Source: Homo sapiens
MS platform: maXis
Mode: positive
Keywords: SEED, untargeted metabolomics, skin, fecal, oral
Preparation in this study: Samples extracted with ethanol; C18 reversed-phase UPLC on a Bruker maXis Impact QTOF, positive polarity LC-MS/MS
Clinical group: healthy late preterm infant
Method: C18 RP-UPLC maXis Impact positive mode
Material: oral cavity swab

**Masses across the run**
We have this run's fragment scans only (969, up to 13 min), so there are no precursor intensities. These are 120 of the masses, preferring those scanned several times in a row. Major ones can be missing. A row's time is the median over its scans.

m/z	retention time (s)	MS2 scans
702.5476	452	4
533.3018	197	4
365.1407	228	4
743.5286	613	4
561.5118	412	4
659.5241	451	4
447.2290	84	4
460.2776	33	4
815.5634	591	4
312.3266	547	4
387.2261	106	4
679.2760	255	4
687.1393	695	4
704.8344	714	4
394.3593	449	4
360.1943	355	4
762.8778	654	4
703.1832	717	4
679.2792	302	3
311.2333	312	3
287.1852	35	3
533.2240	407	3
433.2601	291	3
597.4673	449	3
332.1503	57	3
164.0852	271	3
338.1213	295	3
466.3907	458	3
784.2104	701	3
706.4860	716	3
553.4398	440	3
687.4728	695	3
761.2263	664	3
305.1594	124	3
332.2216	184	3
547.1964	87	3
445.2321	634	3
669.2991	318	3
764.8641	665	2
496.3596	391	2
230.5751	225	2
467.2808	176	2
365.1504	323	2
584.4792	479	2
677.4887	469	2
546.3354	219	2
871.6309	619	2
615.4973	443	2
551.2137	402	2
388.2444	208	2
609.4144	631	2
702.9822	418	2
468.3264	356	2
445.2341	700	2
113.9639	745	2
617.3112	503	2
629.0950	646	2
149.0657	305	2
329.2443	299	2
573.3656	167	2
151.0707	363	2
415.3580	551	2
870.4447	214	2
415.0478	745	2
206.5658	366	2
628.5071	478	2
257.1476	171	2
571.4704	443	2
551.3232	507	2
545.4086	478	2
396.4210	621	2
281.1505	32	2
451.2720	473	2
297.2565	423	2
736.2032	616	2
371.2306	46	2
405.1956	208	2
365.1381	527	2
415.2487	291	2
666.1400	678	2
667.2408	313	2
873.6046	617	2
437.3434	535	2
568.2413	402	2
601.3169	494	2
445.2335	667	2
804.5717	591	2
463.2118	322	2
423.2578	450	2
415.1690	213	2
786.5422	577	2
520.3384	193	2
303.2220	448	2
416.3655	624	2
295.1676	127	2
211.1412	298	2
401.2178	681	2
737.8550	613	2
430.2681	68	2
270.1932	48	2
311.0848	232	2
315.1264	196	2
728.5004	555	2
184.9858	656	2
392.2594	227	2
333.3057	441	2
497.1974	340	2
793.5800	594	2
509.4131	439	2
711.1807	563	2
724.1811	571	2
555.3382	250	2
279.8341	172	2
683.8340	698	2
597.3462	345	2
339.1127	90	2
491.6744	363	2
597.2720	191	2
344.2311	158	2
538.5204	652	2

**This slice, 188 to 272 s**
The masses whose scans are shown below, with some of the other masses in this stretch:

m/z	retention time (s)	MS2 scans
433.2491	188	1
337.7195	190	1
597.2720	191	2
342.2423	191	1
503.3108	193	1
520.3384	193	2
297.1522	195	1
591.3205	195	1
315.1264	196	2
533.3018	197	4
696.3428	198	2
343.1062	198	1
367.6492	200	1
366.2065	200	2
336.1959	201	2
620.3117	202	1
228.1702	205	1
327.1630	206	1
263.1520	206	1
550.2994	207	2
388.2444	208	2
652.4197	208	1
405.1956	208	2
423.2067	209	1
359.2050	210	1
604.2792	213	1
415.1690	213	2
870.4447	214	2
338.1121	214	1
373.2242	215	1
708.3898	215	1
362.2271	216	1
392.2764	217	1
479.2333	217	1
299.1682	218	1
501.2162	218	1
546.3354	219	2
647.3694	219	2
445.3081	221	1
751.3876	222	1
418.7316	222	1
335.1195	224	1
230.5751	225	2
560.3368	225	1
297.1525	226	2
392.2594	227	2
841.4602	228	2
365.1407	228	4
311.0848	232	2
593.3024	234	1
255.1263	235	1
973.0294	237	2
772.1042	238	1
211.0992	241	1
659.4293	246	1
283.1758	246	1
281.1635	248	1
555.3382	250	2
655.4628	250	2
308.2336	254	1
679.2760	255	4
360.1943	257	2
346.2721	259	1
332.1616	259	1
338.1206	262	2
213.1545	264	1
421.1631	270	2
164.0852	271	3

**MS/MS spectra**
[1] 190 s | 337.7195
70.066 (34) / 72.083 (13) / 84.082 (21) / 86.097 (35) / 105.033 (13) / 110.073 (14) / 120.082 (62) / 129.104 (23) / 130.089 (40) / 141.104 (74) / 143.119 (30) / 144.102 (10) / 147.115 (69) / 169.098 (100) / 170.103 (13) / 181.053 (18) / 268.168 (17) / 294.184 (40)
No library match. No formula scored well. By mass alone: 130.089 C6H12NO2+, 86.097 C5H12N+, 84.082 C5H10N+, 70.066 C4H8N+. Often a marker: 86.097 (leucine or isoleucine immonium), 84.082 (lysine or pipecolate immonium), 70.066 (proline immonium); isomers are possible.

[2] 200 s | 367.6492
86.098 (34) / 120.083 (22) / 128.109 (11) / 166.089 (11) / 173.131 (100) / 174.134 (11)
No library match. No formula scored well. By mass alone: 128.109 C7H14NO+, 86.098 C5H12N+. Often a marker: 86.098 (leucine or isoleucine immonium); isomers are possible.

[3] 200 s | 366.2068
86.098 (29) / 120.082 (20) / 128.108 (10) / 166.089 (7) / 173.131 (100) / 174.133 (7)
Best ion formula, uncertain: C18H28N3O5+. This scan alone may not settle the call.
Annotated peaks: 173.131 C8H17N2O2+; 128.108 C7H14NO+; 120.082 C8H10N+; 86.098 C5H12N+
Candidates for C18H27N3O5 [M+H]+, with the chance of each: Ser-Leu-Phe, CC(C)CC(NC(=O)C(N)CO)C(=O)NC(Cc1ccccc1)C(=O)O 0.11; not listed 0.89

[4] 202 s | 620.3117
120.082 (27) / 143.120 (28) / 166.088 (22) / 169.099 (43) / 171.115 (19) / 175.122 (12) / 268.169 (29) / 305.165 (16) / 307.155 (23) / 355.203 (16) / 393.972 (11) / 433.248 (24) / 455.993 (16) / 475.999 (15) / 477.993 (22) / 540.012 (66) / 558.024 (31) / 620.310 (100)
Best ion formula, uncertain: C25H50NO16+. This spectrum alone may not be enough to confirm it. Some main peaks are unassigned, so the spectrum may be mixed.

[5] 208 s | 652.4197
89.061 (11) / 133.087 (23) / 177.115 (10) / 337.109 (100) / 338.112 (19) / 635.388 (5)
Best ion formula, uncertain: C28H62NO15+.

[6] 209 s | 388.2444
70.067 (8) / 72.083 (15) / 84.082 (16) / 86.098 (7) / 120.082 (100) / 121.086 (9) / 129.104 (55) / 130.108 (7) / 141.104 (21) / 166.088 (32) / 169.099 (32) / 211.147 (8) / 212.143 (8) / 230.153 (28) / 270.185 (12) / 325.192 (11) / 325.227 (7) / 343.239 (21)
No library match. No formula scored well. By mass alone: 86.098 C5H12N+, 84.082 C5H10N+, 72.083 C4H10N+, 70.067 C4H8N+. Often a marker: 84.082 (lysine or pipecolate immonium); isomers are possible.

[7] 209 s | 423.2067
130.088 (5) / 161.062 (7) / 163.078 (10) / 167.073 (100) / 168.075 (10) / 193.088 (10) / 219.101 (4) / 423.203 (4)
[M+H]+ of C22H30O8; best candidate, uncertain: 5,5'-Dimethoxysecoisolariciresinol, COc1cc(CC(CO)C(CO)Cc2cc(OC)c(O)c(OC)c2)cc(OC)c1O. This scan alone may not settle the call.
Annotated peaks: 423.203 precursor; 219.101 C13H15O3+; 193.088 C11H13O3+; 167.073 C9H11O3+; 163.078 C10H11O2+
Candidates for C22H30O8 [M+H]+, with the chance of each: 5,5'-Dimethoxysecoisolariciresinol, COc1cc(CC(CO)C(CO)Cc2cc(OC)c(O)c(OC)c2)cc(OC)c1O 0.51; COc1cc(CC(O)C(O)CC(O)CCc2cc(OC)c(O)c(OC)c2)ccc1O 0.03; not listed 0.46

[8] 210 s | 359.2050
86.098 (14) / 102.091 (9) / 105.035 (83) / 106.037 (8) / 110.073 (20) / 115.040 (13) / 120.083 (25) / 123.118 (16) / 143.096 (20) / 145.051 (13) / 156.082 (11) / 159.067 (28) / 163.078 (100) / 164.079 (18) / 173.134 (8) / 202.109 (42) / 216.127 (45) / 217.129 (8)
Best ion formula, uncertain: C21H28NO4+. The selected precursor is its M+1 isotope peak.

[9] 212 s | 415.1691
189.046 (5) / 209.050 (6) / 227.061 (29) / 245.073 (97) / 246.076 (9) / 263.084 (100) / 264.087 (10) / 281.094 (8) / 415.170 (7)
Best ion formula, uncertain: C30H23O2+. May be an in-source fragment. Some main peaks are unassigned, so the spectrum may be mixed.

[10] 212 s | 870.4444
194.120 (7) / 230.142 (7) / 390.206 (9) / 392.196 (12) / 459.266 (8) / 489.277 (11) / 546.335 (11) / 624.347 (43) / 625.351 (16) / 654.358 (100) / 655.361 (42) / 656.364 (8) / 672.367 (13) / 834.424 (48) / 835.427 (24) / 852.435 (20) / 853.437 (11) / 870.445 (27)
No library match. No formula scored well. Losses from the precursor: H2O to 852.435, 2 H2O to 834.424, C12H20O10 to 546.335.

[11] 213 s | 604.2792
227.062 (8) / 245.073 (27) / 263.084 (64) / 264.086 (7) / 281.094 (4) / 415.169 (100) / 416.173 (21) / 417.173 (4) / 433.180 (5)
Best ion formula, uncertain: C30H39N5NaO7+. Another ion of the same compound would help confirm this.
Annotated peaks: 245.073 C16H9N2O+

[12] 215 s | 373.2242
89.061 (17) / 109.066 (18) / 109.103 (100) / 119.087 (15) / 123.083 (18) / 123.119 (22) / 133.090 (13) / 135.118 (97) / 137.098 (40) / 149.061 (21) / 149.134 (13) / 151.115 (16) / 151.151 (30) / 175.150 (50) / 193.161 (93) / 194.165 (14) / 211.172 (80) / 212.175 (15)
C19H33O7+; most likely C19H32O7 as [M+H]+. No structure assigned. Class: Fatty Acyls.
Annotated peaks: 211.172 C13H23O2+; 193.161 C13H21O+; 175.150 C13H19+; 149.134 C11H17+; 149.061 C9H9O2+; 137.098 C9H13O+; 135.118 C10H15+; 123.119 C9H15+; 123.083 C8H11O+; 119.087 C9H11+; 109.103 C8H13+; 109.066 C7H9O+; 89.061 C4H9O2+
Candidates for C19H32O7 [M+H]+, with the chance of each: CC1=CC(=O)CC(C)(C)C1CCC(C)OC1OC(CO)C(O)C(O)C1O 0.12; not listed 0.88

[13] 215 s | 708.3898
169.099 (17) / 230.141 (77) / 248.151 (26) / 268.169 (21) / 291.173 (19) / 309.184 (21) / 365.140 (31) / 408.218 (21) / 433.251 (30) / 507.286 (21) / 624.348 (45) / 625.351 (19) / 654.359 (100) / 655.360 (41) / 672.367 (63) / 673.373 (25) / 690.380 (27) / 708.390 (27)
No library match. Ranked ion formulas (unconfirmed): C37H59NO10P+ 0.55. If right, neutral C37H58NO10P, [M+H]+. Under C37H59NO10P+: fragments: 690.380 C37H57NO9P+, 672.367 C37H55NO8P+, 654.359 C37H53NO7P+, 624.348 C36H51NO6P+, 507.286 C28H44O6P+, 433.251 C25H38O4P+, 248.151 C11H22NO5+, 230.141 C11H20NO4+, 169.099 C6H18O3P+. Losses from the precursor: H2O to 690.380, 2 H2O to 672.367, 3 H2O to 654.359.

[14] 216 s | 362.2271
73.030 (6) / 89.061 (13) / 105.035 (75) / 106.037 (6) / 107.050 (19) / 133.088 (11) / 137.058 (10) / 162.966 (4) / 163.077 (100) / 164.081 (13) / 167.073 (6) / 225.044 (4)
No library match. No formula scored well. By mass alone: 89.061 C4H9O2+, 73.030 C3H5O2+.

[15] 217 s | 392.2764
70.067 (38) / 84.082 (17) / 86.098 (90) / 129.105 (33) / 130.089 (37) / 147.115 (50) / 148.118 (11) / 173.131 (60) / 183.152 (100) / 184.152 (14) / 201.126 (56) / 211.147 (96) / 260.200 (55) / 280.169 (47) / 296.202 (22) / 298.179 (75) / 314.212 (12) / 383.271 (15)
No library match. Ranked ion formulas (unconfirmed): C18H38N3O6+ 0.10. By mass alone: 86.098 C5H12N+, 84.082 C5H10N+, 70.067 C4H8N+. Often a marker: 86.098 (leucine or isoleucine immonium), 84.082 (lysine or pipecolate immonium), 70.067 (proline immonium); isomers are possible.

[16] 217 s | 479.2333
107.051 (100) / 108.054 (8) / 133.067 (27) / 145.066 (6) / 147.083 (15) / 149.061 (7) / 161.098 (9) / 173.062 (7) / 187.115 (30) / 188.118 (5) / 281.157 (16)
C25H35O9+; most likely C25H34O9 as [M+H]+. No structure assigned.
Annotated peaks: 281.157 C19H21O2+; 187.115 C13H15O+; 173.062 C11H9O2+; 161.098 C11H13O+; 149.061 C9H9O2+; 147.083 C10H11O+; 145.066 C10H9O+; 133.067 C9H9O+; 107.051 C7H7O+
Candidates for C25H34O9 [M+H]+, with the chance of each: OCC1OC(OC(CCc2ccc(O)cc2)CC(O)CCc2ccc(O)cc2)C(O)C(O)C1O 0.23; not listed 0.77

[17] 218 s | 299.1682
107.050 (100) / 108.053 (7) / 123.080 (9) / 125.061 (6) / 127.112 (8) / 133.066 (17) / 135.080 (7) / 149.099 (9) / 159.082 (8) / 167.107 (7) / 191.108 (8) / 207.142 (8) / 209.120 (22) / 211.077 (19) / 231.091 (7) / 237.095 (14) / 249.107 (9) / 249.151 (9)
Composition C19H23O3+; not identified further. This scan alone may not settle the call.
Annotated peaks: 249.151 C15H21O3+ loss of C4H2; 237.095 C16H13O2+; 211.077 C14H11O2+ loss of C5H12O; 209.120 C12H17O3+ loss of C7H6; 191.108 C12H15O2+; 167.107 C10H15O2+; 159.082 C11H11O+; 135.080 C9H11O+; 133.066 C9H9O+; 127.112 C8H15O+; 125.061 C7H9O2+; 123.080 C8H11O+; 107.050 C7H7O+
Candidates for C19H22O3 [M+H]+, with the chance of each: 1,7-bis(4-hydroxyphenyl)heptan-3-one, O=C(CCCCc1ccc(O)cc1)CCc1ccc(O)cc1 0.12; Oc1ccc(CCC2CCCC(c3ccc(O)cc3)O2)cc1 0.04; not listed 0.84

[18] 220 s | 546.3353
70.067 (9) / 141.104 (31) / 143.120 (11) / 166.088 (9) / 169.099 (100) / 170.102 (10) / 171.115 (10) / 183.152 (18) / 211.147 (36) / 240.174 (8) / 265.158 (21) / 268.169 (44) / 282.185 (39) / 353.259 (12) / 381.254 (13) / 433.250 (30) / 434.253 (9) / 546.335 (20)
Tentatively CCC(C)C(N)C(=O)N1CCCC1C(=O)NC(C)C(=O)NC(C(=O)NC(Cc1ccccc1)C(=O)O)C(C)C or a related isomer (C28H43N5O6, [M+H]+). Class: Polypeptides.
Annotated peaks: 546.335 precursor; 183.152 C10H19N2O+; 171.115 C8H15N2O2+; 169.099 C8H13N2O2+; 166.088 C9H12NO2+; 143.120 C7H15N2O+; 141.104 C7H13N2O+; 70.067 C4H8N+
Candidates for C28H43N5O6 [M+H]+, with the chance of each: CCC(C)C(N)C(=O)N1CCCC1C(=O)NC(C)C(=O)NC(C(=O)NC(Cc1ccccc1)C(=O)O)C(C)C 0.41; CC(C)CC(N)C(=O)N1CCCC1C(=O)NC(C)C(=O)NC(C(=O)NC(Cc1ccccc1)C(=O)O)C(C)C (in silico) 0.04; not listed 0.55

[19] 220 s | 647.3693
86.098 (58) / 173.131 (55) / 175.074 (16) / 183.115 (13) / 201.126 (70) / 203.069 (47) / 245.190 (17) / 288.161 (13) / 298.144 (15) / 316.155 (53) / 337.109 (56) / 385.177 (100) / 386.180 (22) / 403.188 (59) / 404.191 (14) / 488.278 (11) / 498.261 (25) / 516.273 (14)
Tentatively CCC(C)C(NC(=O)C(CC(=O)O)NC(=O)C(N)CO)C(=O)NC(CO)C(=O)NC(CC(C)C)C(=O)NC(CC(C)C)C(=O)O or a related isomer (C28H50N6O11, [M+H]+).
Annotated peaks: 403.188 C16H27N4O8+; 385.177 C16H25N4O7+; 288.161 C17H22NO3+; 201.126 C9H17N2O3+; 183.115 C9H15N2O2+; 175.074 C7H7N6+; 173.131 C8H17N2O2+; 86.098 C5H12N+

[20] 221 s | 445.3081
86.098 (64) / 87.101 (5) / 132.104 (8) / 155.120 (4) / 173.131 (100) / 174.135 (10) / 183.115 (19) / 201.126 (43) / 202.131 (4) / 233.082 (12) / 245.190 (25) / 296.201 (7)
Best ion formula, uncertain: C21H41N4O6+. This scan alone may not settle the call.
Annotated peaks: 201.126 C9H17N2O3+; 183.115 C9H15N2O2+; 173.131 C8H17N2O2+; 155.120 C8H15N2O+; 132.104 C6H14NO2+; 86.098 C5H12N+

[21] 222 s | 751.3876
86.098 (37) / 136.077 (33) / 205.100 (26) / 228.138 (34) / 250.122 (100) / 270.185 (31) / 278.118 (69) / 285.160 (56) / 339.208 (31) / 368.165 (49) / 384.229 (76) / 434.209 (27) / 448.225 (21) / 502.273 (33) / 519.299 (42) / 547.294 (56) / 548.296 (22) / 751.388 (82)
Best ion formula, uncertain: C37H51N8O9+. This scan alone may not settle the call.
Annotated peaks: 751.388 precursor; 205.100 C11H13N2O2+; 136.077 C8H10NO+; 86.098 C5H12N+

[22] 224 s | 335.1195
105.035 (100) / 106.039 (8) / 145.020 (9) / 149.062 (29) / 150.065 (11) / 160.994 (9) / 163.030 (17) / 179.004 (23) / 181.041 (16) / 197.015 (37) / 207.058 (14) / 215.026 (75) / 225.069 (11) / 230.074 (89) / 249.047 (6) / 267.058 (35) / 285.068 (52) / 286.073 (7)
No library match. Ranked ion formulas (unconfirmed): C15H19N4O3S+ 0.14. Losses from the precursor: C5H8 to 267.058.

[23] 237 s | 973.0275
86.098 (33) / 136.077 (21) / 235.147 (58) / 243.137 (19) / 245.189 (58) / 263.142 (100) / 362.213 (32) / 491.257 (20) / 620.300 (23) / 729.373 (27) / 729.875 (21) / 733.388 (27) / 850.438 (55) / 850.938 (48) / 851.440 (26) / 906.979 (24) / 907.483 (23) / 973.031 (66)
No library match. No formula scored well. By mass alone: 86.098 C5H12N+. Often a marker: 86.098 (leucine or isoleucine immonium); isomers are possible.

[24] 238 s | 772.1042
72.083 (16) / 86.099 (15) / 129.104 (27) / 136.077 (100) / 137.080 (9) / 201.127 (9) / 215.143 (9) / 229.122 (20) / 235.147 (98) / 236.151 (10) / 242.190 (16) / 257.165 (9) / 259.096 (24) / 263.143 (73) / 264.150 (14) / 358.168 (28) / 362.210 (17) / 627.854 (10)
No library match. No formula scored well. By mass alone: 129.104 C6H13N2O+, 86.099 C5H12N+, 72.083 C4H10N+.

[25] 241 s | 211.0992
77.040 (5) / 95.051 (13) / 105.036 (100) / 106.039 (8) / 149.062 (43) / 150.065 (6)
Best ion formula, uncertain: C11H15O4+. This scan alone may not settle the call. Some main peaks are unassigned, so the spectrum may be mixed.

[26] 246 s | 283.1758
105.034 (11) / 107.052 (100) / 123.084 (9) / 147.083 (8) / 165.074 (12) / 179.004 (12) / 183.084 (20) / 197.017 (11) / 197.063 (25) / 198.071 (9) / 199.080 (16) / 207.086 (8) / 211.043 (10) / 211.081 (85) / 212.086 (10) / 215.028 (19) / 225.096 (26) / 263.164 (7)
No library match. Ranked ion formulas (unconfirmed): C16H27O2S+ 0.21.

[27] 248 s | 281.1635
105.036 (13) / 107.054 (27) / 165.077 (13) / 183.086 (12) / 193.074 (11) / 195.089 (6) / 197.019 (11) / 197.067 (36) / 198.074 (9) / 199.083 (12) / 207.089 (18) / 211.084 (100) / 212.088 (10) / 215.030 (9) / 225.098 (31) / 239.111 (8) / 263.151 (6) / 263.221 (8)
Best ion formula, uncertain: C18H21N2O+. Some main peaks are unassigned, so the spectrum may be mixed.

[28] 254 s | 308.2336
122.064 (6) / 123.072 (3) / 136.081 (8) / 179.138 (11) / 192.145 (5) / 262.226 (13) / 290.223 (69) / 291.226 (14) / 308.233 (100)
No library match. Ranked ion formulas (unconfirmed): C17H30N3O2+ 0.49. Losses from the precursor: H2O to 290.223.

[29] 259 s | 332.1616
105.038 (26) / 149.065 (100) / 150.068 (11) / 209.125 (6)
Best ion formula, uncertain: C16H27ClNO4+. This scan alone may not settle the call. Some main peaks are unassigned, so the spectrum may be mixed.

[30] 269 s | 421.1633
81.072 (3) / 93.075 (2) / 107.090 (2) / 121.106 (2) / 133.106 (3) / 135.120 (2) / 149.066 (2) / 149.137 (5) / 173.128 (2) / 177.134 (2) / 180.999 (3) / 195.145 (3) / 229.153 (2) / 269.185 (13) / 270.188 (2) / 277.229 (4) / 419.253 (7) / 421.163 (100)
Best ion formula, uncertain: C23H26NaO6+. Another ion of the same compound would help confirm this.

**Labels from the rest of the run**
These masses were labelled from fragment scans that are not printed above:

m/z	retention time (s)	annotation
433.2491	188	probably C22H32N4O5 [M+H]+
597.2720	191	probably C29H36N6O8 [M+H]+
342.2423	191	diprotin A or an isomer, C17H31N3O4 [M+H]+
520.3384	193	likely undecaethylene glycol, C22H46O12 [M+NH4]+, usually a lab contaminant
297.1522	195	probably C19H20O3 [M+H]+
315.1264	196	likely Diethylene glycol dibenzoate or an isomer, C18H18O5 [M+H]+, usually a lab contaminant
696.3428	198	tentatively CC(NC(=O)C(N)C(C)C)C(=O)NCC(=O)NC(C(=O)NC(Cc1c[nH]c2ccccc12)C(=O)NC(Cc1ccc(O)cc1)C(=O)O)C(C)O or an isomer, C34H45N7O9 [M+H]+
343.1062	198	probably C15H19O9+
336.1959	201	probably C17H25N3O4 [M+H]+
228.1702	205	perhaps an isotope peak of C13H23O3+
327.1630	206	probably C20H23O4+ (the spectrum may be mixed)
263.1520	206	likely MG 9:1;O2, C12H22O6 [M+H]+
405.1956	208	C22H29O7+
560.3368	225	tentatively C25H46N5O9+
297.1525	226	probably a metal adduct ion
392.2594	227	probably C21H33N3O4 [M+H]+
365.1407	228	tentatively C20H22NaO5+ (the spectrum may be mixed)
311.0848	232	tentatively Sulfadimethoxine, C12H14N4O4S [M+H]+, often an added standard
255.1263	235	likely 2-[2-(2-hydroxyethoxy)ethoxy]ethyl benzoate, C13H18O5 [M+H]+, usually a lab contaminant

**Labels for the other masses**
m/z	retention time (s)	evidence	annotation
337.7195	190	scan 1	unassigned
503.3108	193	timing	probably [M+H]+ of the molecule that gives 520.3384 (likely undecaethylene glycol), usually a lab contaminant
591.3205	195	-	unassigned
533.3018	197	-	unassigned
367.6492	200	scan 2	unassigned
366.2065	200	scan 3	tentatively C18H28N3O5+
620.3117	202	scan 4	tentatively C25H50NO16+ (the spectrum may be mixed)
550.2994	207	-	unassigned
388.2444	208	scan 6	unassigned
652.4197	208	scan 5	tentatively C28H62NO15+
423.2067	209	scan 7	tentatively 5,5'-Dimethoxysecoisolariciresinol, C22H30O8 [M+H]+
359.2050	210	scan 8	perhaps an isotope peak of C21H28NO4+
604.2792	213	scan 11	tentatively C30H39N5NaO7+
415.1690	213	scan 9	tentatively C30H23O2+ (the spectrum may be mixed)
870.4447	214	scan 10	unassigned
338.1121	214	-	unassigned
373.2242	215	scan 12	probably C19H32O7 [M+H]+
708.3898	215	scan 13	unassigned
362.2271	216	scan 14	unassigned
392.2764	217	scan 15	unassigned
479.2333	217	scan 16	probably C25H34O9 [M+H]+
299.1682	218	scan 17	probably C19H23O3+
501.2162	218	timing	probably [M+Na]+ of the molecule that gives 479.2333 (C25H34O9)
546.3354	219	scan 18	tentatively CCC(C)C(N)C(=O)N1CCCC1C(=O)NC(C)C(=O)NC(C(=O)NC(Cc1ccccc1)C(=O)O)C(C)C or an isomer, C28H43N5O6 [M+H]+
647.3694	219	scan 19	tentatively CCC(C)C(NC(=O)C(CC(=O)O)NC(=O)C(N)CO)C(=O)NC(CO)C(=O)NC(CC(C)C)C(=O)NC(CC(C)C)C(=O)O or an isomer, C28H50N6O11 [M+H]+
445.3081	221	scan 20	tentatively C21H41N4O6+
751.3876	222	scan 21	tentatively C37H51N8O9+
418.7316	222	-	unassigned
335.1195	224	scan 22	unassigned
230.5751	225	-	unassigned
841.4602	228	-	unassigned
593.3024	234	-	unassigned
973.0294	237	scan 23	unassigned
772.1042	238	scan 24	unassigned
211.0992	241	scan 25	tentatively C11H15O4+ (the spectrum may be mixed)
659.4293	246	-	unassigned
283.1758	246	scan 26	unassigned
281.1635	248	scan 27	tentatively C18H21N2O+ (the spectrum may be mixed)
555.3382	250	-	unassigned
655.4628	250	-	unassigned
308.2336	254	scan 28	unassigned
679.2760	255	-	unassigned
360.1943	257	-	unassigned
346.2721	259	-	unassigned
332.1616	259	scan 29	tentatively C16H27ClNO4+ (the spectrum may be mixed)
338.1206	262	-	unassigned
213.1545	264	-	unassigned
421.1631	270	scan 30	tentatively C23H26NaO6+
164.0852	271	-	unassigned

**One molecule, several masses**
- At 193 s, 2 masses probably come from one molecule, likely undecaethylene glycol (C22H46O12), usually a lab contaminant: 520.3384 [M+NH4]+ and 503.3108 [M+H]+.
- At 217 s, 2 masses probably come from one molecule, C25H34O9: 479.2333 [M+H]+ and 501.2162 [M+Na]+.